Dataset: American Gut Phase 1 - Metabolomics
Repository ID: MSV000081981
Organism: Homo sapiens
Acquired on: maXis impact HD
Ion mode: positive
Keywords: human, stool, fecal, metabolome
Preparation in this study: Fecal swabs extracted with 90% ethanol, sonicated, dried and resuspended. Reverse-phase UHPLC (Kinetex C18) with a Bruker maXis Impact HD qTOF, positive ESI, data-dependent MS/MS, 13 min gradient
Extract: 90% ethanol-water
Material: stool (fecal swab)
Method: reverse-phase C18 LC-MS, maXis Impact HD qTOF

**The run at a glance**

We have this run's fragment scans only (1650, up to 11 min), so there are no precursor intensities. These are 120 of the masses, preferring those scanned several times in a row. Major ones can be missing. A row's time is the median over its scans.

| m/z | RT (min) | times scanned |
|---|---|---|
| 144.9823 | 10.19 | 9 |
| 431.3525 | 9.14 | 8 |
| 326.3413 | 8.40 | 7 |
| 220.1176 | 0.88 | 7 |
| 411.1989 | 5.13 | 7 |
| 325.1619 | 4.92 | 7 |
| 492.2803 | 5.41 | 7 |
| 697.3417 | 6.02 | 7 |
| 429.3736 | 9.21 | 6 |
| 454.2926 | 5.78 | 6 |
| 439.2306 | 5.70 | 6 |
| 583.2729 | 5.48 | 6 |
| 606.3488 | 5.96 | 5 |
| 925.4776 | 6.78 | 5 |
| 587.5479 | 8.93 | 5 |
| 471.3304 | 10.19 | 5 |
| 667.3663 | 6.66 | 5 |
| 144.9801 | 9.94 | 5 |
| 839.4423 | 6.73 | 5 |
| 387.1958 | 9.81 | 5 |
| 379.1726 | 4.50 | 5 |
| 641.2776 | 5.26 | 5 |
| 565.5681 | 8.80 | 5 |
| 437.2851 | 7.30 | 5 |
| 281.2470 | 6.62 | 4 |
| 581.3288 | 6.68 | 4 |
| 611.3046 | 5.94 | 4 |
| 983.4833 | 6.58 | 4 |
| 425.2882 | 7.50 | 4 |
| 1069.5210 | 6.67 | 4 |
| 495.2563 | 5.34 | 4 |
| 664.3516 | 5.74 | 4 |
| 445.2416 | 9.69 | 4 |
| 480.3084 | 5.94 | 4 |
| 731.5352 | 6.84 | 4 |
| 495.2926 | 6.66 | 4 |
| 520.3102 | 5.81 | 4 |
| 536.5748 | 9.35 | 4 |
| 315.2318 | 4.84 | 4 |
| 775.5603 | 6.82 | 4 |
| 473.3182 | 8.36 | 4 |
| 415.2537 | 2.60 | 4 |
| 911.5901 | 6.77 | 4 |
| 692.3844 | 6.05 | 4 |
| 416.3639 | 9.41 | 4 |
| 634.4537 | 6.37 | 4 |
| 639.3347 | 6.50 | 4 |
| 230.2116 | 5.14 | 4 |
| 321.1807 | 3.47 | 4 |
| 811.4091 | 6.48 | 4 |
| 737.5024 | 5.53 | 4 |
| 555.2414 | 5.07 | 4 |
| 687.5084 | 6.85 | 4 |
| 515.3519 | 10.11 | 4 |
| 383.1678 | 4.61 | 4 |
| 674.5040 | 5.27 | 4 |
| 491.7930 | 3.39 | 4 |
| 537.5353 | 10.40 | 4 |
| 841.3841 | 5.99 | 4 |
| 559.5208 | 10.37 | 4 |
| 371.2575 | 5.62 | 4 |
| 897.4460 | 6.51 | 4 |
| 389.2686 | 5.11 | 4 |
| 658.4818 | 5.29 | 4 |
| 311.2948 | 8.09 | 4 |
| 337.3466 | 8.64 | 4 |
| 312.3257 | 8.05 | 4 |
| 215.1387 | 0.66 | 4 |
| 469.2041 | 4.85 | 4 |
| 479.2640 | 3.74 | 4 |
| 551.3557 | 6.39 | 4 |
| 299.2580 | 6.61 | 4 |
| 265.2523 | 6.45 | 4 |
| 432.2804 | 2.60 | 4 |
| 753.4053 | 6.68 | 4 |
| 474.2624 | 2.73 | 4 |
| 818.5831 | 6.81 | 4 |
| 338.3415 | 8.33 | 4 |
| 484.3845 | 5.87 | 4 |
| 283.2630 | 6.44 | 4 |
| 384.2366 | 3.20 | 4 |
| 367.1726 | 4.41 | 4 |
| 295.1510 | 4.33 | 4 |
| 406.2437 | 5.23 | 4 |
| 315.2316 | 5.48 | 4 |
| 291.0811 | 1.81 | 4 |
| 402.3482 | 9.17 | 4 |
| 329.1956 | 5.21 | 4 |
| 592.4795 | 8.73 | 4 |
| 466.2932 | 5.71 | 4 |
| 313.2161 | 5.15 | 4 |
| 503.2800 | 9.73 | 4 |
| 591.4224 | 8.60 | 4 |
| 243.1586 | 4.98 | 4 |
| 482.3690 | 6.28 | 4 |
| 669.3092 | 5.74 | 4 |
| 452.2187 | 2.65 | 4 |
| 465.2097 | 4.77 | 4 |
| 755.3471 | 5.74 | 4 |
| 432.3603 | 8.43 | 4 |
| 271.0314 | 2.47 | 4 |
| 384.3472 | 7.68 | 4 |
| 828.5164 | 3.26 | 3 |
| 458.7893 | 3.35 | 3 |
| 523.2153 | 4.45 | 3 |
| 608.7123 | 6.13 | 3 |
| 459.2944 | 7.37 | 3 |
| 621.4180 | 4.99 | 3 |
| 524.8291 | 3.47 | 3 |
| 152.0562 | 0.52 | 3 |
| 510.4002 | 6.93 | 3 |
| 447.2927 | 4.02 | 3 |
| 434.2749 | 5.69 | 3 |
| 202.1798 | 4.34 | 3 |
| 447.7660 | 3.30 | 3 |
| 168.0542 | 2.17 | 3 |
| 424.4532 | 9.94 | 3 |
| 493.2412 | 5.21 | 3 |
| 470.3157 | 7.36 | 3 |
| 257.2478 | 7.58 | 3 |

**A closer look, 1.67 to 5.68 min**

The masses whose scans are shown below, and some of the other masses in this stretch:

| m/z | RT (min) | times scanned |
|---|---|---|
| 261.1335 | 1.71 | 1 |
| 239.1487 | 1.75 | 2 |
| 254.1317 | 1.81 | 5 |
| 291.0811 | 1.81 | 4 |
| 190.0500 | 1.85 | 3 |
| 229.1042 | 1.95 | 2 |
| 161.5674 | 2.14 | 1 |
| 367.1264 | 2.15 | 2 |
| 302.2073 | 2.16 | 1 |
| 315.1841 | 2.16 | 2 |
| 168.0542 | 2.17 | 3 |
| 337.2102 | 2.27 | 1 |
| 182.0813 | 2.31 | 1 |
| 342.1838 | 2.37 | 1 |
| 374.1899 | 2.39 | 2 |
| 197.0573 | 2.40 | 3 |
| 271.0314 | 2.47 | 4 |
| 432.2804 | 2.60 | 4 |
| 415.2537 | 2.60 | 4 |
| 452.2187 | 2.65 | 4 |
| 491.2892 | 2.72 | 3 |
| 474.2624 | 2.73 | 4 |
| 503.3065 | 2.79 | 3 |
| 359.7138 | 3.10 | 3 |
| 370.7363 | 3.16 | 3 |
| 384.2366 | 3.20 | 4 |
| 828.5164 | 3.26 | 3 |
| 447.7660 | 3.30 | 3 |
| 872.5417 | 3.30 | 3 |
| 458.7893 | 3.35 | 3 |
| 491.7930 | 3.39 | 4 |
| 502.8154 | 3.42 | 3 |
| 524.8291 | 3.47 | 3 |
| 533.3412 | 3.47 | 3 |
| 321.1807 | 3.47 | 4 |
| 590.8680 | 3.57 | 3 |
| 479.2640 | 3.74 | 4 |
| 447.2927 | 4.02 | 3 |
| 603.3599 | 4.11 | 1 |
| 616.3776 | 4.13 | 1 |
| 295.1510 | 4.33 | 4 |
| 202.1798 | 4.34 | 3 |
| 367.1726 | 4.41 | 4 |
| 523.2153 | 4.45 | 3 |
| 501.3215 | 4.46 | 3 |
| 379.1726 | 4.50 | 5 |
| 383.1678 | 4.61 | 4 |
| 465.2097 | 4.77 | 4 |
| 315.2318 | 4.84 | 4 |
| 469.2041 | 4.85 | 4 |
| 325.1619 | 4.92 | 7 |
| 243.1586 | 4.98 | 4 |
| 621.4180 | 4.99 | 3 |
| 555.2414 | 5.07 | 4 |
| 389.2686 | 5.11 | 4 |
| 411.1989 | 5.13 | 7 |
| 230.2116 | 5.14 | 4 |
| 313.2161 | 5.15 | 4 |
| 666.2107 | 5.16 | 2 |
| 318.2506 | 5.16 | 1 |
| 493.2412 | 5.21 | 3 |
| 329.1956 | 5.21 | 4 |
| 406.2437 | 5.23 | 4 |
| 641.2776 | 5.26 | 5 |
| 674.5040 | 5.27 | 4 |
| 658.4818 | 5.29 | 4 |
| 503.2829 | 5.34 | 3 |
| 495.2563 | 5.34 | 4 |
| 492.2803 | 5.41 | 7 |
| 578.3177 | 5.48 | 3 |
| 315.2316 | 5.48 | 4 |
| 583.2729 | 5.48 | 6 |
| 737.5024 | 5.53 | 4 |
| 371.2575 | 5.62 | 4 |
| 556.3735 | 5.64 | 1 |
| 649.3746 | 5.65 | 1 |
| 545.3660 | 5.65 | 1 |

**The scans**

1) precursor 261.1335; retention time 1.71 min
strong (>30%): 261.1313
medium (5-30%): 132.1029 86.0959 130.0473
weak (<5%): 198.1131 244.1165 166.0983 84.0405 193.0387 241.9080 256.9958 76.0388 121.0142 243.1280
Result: Small ions: 86.0959 C5H12N+, 76.0388 C2H6NO2+. Commonly read as 86.0959 (leucine or isoleucine immonium), though other structures fit.

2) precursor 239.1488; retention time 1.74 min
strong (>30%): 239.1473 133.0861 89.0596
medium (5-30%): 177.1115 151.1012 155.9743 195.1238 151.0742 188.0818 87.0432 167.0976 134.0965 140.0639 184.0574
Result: Likely pentaethylene glycol, OCCOCCOCCOCCOCCO (C10H22O6, [M+H]+). Confidence 0.86. Class: Organooxygen compounds. This scan alone may not settle the call.
Peaks:
- 87.0432 = C4H7O2+
- 89.0596 = C4H9O2+ (*CCOCCO)
- 133.0861 = C6H13O3+ (*CCOCCOCCO)
- 151.0742 = C9H11O2+
- 177.1115 = C8H17O4+ (*CCOCCOCCOCCO)
- 239.1473 = C10H23O6+ precursor
Ranked candidates for C10H22O6 [M+H]+:
- 0.86 pentaethylene glycol, OCCOCCOCCOCCOCCO
- 0.14 none of these

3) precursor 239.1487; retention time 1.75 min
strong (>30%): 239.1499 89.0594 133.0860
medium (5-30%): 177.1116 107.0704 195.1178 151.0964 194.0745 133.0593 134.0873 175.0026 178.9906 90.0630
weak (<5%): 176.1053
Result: Likely pentaethylene glycol, OCCOCCOCCOCCOCCO (C10H22O6, [M+H]+). Confidence 0.74. Class: Organooxygen compounds.
Peaks:
- 89.0594 = C4H9O2+ (*CCOCCO)
- 107.0704 = C4H11O3+ (*OCCOCCO)
- 133.0860 = C6H13O3+ (*CCOCCOCCO)
- 151.0964 = C6H15O4+ (*OCCOCCOCCO)
- 177.1116 = C8H17O4+ (*CCOCCOCCOCCO)
- 239.1499 = C10H23O6+ precursor
Ranked candidates for C10H22O6 [M+H]+:
- 0.74 pentaethylene glycol, OCCOCCOCCOCCOCCO
- 0.26 none of these

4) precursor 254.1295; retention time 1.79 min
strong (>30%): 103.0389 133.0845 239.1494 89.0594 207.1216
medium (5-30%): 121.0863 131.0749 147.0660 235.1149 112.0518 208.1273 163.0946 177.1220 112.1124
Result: Small ions: 112.1124 C7H14N+.

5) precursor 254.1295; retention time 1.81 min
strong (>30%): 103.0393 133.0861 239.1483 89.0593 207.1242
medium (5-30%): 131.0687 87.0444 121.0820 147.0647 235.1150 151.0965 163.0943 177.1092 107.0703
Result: Unknown.

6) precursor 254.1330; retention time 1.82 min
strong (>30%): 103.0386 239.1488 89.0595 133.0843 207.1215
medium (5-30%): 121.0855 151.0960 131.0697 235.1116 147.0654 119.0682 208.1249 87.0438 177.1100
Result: Small ions: 121.0855 C5H13O3+, 103.0386 C4H7O3+, 89.0595 C4H9O2+, 87.0438 C4H7O2+. Commonly read as 89.0595 (polyethylene glycol unit), though other structures fit.

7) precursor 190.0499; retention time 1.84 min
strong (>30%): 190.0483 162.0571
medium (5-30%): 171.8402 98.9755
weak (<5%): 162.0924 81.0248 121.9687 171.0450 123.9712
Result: Tentative composition C10H8NO3+.

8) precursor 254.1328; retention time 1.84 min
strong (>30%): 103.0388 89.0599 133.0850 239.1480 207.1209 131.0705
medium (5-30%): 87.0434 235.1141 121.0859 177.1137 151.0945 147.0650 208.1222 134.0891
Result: Small ions: 121.0859 C5H13O3+, 103.0388 C4H7O3+, 87.0434 C4H7O2+.

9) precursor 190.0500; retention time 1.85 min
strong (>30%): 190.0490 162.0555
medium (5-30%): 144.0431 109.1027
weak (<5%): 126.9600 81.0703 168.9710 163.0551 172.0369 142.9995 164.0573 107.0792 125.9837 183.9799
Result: [M+H]+ of C10H7NO3; best candidate, uncertain: Kynurenic acid, O=C(O)c1cc(=O)c2ccccc2[nH]1. This scan alone may not settle the call. Confidence 0.54.
Peaks:
- 144.0431 = C9H6NO+ (loss of CH2O2)
- 162.0555 = C9H8NO2+ (loss of CO)
- 190.0490 = C10H8NO3+ precursor
Ranked candidates for C10H7NO3 [M+H]+:
- 0.54 Kynurenic acid, O=C(O)c1cc(=O)c2ccccc2[nH]1
- 0.10 8-hydroxy-2-quinolinecarboxylic acid, O=C(O)c1ccc2cccc(O)c2n1
- 0.36 none of these

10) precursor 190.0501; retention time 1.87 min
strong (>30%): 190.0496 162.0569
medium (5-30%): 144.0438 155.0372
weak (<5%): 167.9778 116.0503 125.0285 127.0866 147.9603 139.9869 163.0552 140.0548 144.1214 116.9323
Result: Composition C10H8NO3+; not identified further. This scan alone may not settle the call.

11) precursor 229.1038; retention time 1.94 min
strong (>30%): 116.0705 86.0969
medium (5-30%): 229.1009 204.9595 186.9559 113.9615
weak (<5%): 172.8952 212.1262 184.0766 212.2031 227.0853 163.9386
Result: No confident match or formula.

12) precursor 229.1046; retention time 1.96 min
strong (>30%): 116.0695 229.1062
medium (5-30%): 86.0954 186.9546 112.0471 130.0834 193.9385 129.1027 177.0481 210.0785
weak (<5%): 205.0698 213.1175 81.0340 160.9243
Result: Small ions: 86.0954 C5H12N+. Commonly read as 86.0954 (leucine or isoleucine immonium), though other structures fit.

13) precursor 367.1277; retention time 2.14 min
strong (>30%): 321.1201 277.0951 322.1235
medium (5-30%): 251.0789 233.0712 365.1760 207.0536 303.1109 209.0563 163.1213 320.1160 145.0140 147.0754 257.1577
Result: Tentative composition C20H19N2O5+. This scan alone may not settle the call.

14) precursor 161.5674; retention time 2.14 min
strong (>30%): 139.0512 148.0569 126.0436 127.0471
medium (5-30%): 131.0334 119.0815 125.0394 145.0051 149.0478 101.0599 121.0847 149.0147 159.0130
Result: Not annotated.

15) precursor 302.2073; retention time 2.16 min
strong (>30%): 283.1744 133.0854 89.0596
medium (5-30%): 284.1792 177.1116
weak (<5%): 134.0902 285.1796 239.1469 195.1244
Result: Likely magnesium adduct ion: MgC16H31O2Na+. Confidence 0.53.

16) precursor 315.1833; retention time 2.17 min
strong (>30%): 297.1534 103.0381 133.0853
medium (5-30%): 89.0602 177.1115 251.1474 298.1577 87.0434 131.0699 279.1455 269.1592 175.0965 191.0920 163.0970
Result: Likely magnesium adduct ion: MgC15H31O3S+. Confidence 0.50.

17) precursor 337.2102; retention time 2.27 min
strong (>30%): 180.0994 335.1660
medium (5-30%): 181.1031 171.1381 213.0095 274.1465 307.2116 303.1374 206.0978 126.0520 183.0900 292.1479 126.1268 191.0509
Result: Tentative composition C16H30N2NaO4+. This scan alone may not settle the call. Confidence 0.80.
Peaks:
- 126.0520 = C4H9NNaO2+
- 126.1268 = C8H16N+
- 171.1381 = C10H19O2+ (loss of C6H11N2NaO2)
- 180.0994 = C8H15NNaO2+ (loss of C8H15NO2)

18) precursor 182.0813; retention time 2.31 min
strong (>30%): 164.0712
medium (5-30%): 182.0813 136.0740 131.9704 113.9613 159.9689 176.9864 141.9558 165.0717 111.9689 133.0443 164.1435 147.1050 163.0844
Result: Ion C9H12NO3+, likely [M+H]+ of C9H11NO3; structure open. This scan alone may not settle the call. Confidence 0.92.
Peaks:
- 164.0712 = C9H10NO2+ (loss of H2O)
- 182.0813 = C9H12NO3+ precursor

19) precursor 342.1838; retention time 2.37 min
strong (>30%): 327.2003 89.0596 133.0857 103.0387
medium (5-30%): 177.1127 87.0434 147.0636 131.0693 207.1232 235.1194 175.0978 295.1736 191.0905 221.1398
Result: Likely magnesium adduct ion: MgC18H28N3S+. Confidence 0.64.

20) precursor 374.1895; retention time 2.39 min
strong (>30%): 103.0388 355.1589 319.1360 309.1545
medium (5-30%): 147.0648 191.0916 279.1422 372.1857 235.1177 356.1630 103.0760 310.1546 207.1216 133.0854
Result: Small ions: 103.0760 C5H11O2+, 103.0388 C4H7O3+.

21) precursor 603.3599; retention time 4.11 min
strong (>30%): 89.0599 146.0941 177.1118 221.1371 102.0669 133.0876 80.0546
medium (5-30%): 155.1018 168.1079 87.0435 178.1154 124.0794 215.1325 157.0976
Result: Small ions: 89.0599 C4H9O2+, 87.0435 C4H7O2+. Commonly read as 89.0599 (polyethylene glycol unit), though other structures fit.

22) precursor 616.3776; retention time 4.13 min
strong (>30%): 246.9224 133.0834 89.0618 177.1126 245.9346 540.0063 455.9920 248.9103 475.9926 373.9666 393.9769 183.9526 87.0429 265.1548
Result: Small ions: 87.0429 C4H7O2+.

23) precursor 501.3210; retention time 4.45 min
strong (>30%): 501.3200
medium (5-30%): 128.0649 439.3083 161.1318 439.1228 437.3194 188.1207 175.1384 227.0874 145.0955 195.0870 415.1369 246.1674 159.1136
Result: Composition C30H45O6+; not identified further. This scan alone may not settle the call.

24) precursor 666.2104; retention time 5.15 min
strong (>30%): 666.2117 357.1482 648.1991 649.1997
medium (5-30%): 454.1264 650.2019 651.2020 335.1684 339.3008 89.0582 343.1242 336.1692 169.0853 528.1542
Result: Mass differences fit H2O to 648.1991.

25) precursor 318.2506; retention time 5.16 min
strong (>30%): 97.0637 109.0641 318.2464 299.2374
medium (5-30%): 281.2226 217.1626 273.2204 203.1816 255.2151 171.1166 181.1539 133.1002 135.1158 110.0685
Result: Tentative composition C21H33O2+. What was isolated is the M+1 isotope of that ion. Confidence 0.84.

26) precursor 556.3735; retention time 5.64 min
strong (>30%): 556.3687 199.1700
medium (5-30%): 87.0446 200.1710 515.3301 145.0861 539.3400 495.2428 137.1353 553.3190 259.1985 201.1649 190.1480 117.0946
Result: Small ions: 145.0861 C7H13O3+, 87.0446 C4H7O2+.

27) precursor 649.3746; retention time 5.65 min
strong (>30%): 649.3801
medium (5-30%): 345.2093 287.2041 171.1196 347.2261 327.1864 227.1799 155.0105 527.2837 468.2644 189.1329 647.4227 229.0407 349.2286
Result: Tentative composition C30H58NaO13+. This scan alone may not settle the call.

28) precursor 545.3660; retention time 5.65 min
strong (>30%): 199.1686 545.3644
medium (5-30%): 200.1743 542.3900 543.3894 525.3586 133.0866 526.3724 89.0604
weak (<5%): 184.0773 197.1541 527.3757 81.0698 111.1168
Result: [M+Na]+ of C27H54O9; best candidate, uncertain: CCCCCCCCCC(=O)OCCOCCOCCOCCOCCOCCOCCOC(C)C. This ion alone may not settle the call. Confidence 0.65.
Peaks:
- 89.0604 = C4H9O2+
- 133.0866 = C6H13O3+
- 197.1541 = C12H21O2+
- 199.1686 = C12H23O2+
- 545.3644 = C27H54NaO9+ precursor

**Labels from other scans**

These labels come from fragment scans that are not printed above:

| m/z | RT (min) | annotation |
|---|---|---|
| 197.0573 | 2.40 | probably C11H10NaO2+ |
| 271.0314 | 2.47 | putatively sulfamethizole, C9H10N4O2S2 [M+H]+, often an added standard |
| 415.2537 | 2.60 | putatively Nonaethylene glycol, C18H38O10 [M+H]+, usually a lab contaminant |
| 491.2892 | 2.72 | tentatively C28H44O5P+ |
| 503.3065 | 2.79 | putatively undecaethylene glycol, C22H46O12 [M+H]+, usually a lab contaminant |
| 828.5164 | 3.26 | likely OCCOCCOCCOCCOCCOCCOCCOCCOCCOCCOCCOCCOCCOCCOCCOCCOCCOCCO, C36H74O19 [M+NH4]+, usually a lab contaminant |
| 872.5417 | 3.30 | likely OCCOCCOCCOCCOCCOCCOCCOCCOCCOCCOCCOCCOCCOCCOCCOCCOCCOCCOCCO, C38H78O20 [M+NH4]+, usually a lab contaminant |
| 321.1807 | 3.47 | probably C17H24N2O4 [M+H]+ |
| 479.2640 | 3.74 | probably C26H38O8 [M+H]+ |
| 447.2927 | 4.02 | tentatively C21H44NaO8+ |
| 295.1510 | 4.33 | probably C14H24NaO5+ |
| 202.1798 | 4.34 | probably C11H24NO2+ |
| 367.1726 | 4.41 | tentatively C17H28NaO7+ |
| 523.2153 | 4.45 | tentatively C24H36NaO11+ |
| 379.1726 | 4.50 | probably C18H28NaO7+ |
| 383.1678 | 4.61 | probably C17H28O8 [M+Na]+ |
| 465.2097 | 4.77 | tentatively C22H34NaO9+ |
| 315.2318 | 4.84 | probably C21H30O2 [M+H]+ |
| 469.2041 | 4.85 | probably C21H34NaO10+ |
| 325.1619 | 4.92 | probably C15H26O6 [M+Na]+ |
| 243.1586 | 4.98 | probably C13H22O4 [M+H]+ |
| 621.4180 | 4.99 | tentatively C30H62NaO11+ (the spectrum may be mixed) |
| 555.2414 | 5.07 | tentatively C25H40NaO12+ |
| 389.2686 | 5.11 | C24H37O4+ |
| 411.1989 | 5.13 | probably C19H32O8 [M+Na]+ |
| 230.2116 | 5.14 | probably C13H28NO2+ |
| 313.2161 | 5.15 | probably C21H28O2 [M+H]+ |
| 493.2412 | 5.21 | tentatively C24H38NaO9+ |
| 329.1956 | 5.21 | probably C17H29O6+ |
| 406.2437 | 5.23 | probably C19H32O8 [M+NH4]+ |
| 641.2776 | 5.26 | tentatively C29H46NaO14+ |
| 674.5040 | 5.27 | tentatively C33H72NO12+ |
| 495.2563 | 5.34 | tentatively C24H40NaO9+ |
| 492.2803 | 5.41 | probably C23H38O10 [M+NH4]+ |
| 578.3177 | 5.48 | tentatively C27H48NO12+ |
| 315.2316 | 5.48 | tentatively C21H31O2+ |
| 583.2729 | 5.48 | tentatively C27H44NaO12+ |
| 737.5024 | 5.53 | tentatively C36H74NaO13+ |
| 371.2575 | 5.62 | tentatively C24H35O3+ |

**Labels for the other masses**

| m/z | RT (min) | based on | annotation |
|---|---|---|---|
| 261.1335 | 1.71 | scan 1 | unknown |
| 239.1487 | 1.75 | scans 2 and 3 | likely pentaethylene glycol, C10H22O6 [M+H]+, usually a lab contaminant |
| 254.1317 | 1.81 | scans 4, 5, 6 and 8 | unknown |
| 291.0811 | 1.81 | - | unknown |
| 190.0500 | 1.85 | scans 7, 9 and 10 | tentatively Kynurenic acid, C10H7NO3 [M+H]+ |
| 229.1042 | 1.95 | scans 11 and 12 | unknown |
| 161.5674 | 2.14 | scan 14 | unknown |
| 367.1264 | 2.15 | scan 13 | tentatively C20H19N2O5+ |
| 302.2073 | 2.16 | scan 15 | probably a magnesium adduct ion |
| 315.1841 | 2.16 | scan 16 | probably a magnesium adduct ion |
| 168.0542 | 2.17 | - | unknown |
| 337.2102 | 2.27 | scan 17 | tentatively C16H30N2NaO4+ |
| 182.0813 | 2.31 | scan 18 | probably C9H11NO3 [M+H]+ |
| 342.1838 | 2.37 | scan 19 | probably a magnesium adduct ion, in a PEG-type series, so probably a contaminant |
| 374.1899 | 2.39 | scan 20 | unknown |
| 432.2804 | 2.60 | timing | probably [M+NH4]+ of the molecule that gives 415.2537 (putatively Nonaethylene glycol), usually a lab contaminant |
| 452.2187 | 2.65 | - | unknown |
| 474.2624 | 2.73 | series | likely an ethoxylated polymer, in a series 44.026 Da apart in neutral mass |
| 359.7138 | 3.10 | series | likely an ethoxylated polymer, in a series 44.026 Da apart in neutral mass |
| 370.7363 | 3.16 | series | likely an ethoxylated polymer, in a series 44.026 Da apart in neutral mass |
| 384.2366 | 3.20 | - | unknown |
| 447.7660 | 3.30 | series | likely an ethoxylated polymer, in a series 44.026 Da apart in neutral mass |
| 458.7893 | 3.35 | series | likely an ethoxylated polymer, in a series 44.026 Da apart in neutral mass |
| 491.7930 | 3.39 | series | likely an ethoxylated polymer, in a series 44.026 Da apart in neutral mass |
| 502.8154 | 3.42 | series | likely an ethoxylated polymer, in a series 44.026 Da apart in neutral mass |
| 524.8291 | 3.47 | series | likely an ethoxylated polymer, in a series 44.026 Da apart in neutral mass |
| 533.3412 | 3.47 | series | likely an ethoxylated polymer, in a series 44.026 Da apart in neutral mass |
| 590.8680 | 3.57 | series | likely an ethoxylated polymer, in a series 44.026 Da apart in neutral mass |
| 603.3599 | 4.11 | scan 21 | unknown |
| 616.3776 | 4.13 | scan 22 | unknown |
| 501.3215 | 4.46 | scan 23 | probably C30H45O6+ |
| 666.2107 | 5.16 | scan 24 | unknown |
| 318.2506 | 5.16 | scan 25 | perhaps an isotope peak of C21H33O2+ |
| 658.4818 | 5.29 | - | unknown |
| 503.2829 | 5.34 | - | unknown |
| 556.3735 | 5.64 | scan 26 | unknown |
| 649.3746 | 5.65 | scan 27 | tentatively C30H58NaO13+ |
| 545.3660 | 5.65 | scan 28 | tentatively CCCCCCCCCC(=O)OCCOCCOCCOCCOCCOCCOCCOC(C)C, C27H54O9 [M+Na]+, usually a lab contaminant |

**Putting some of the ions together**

- At 2.60 min, 2 masses probably come from one molecule, putatively Nonaethylene glycol (C18H38O10), usually a lab contaminant: 415.2537 [M+H]+ and 432.2804 [M+NH4]+.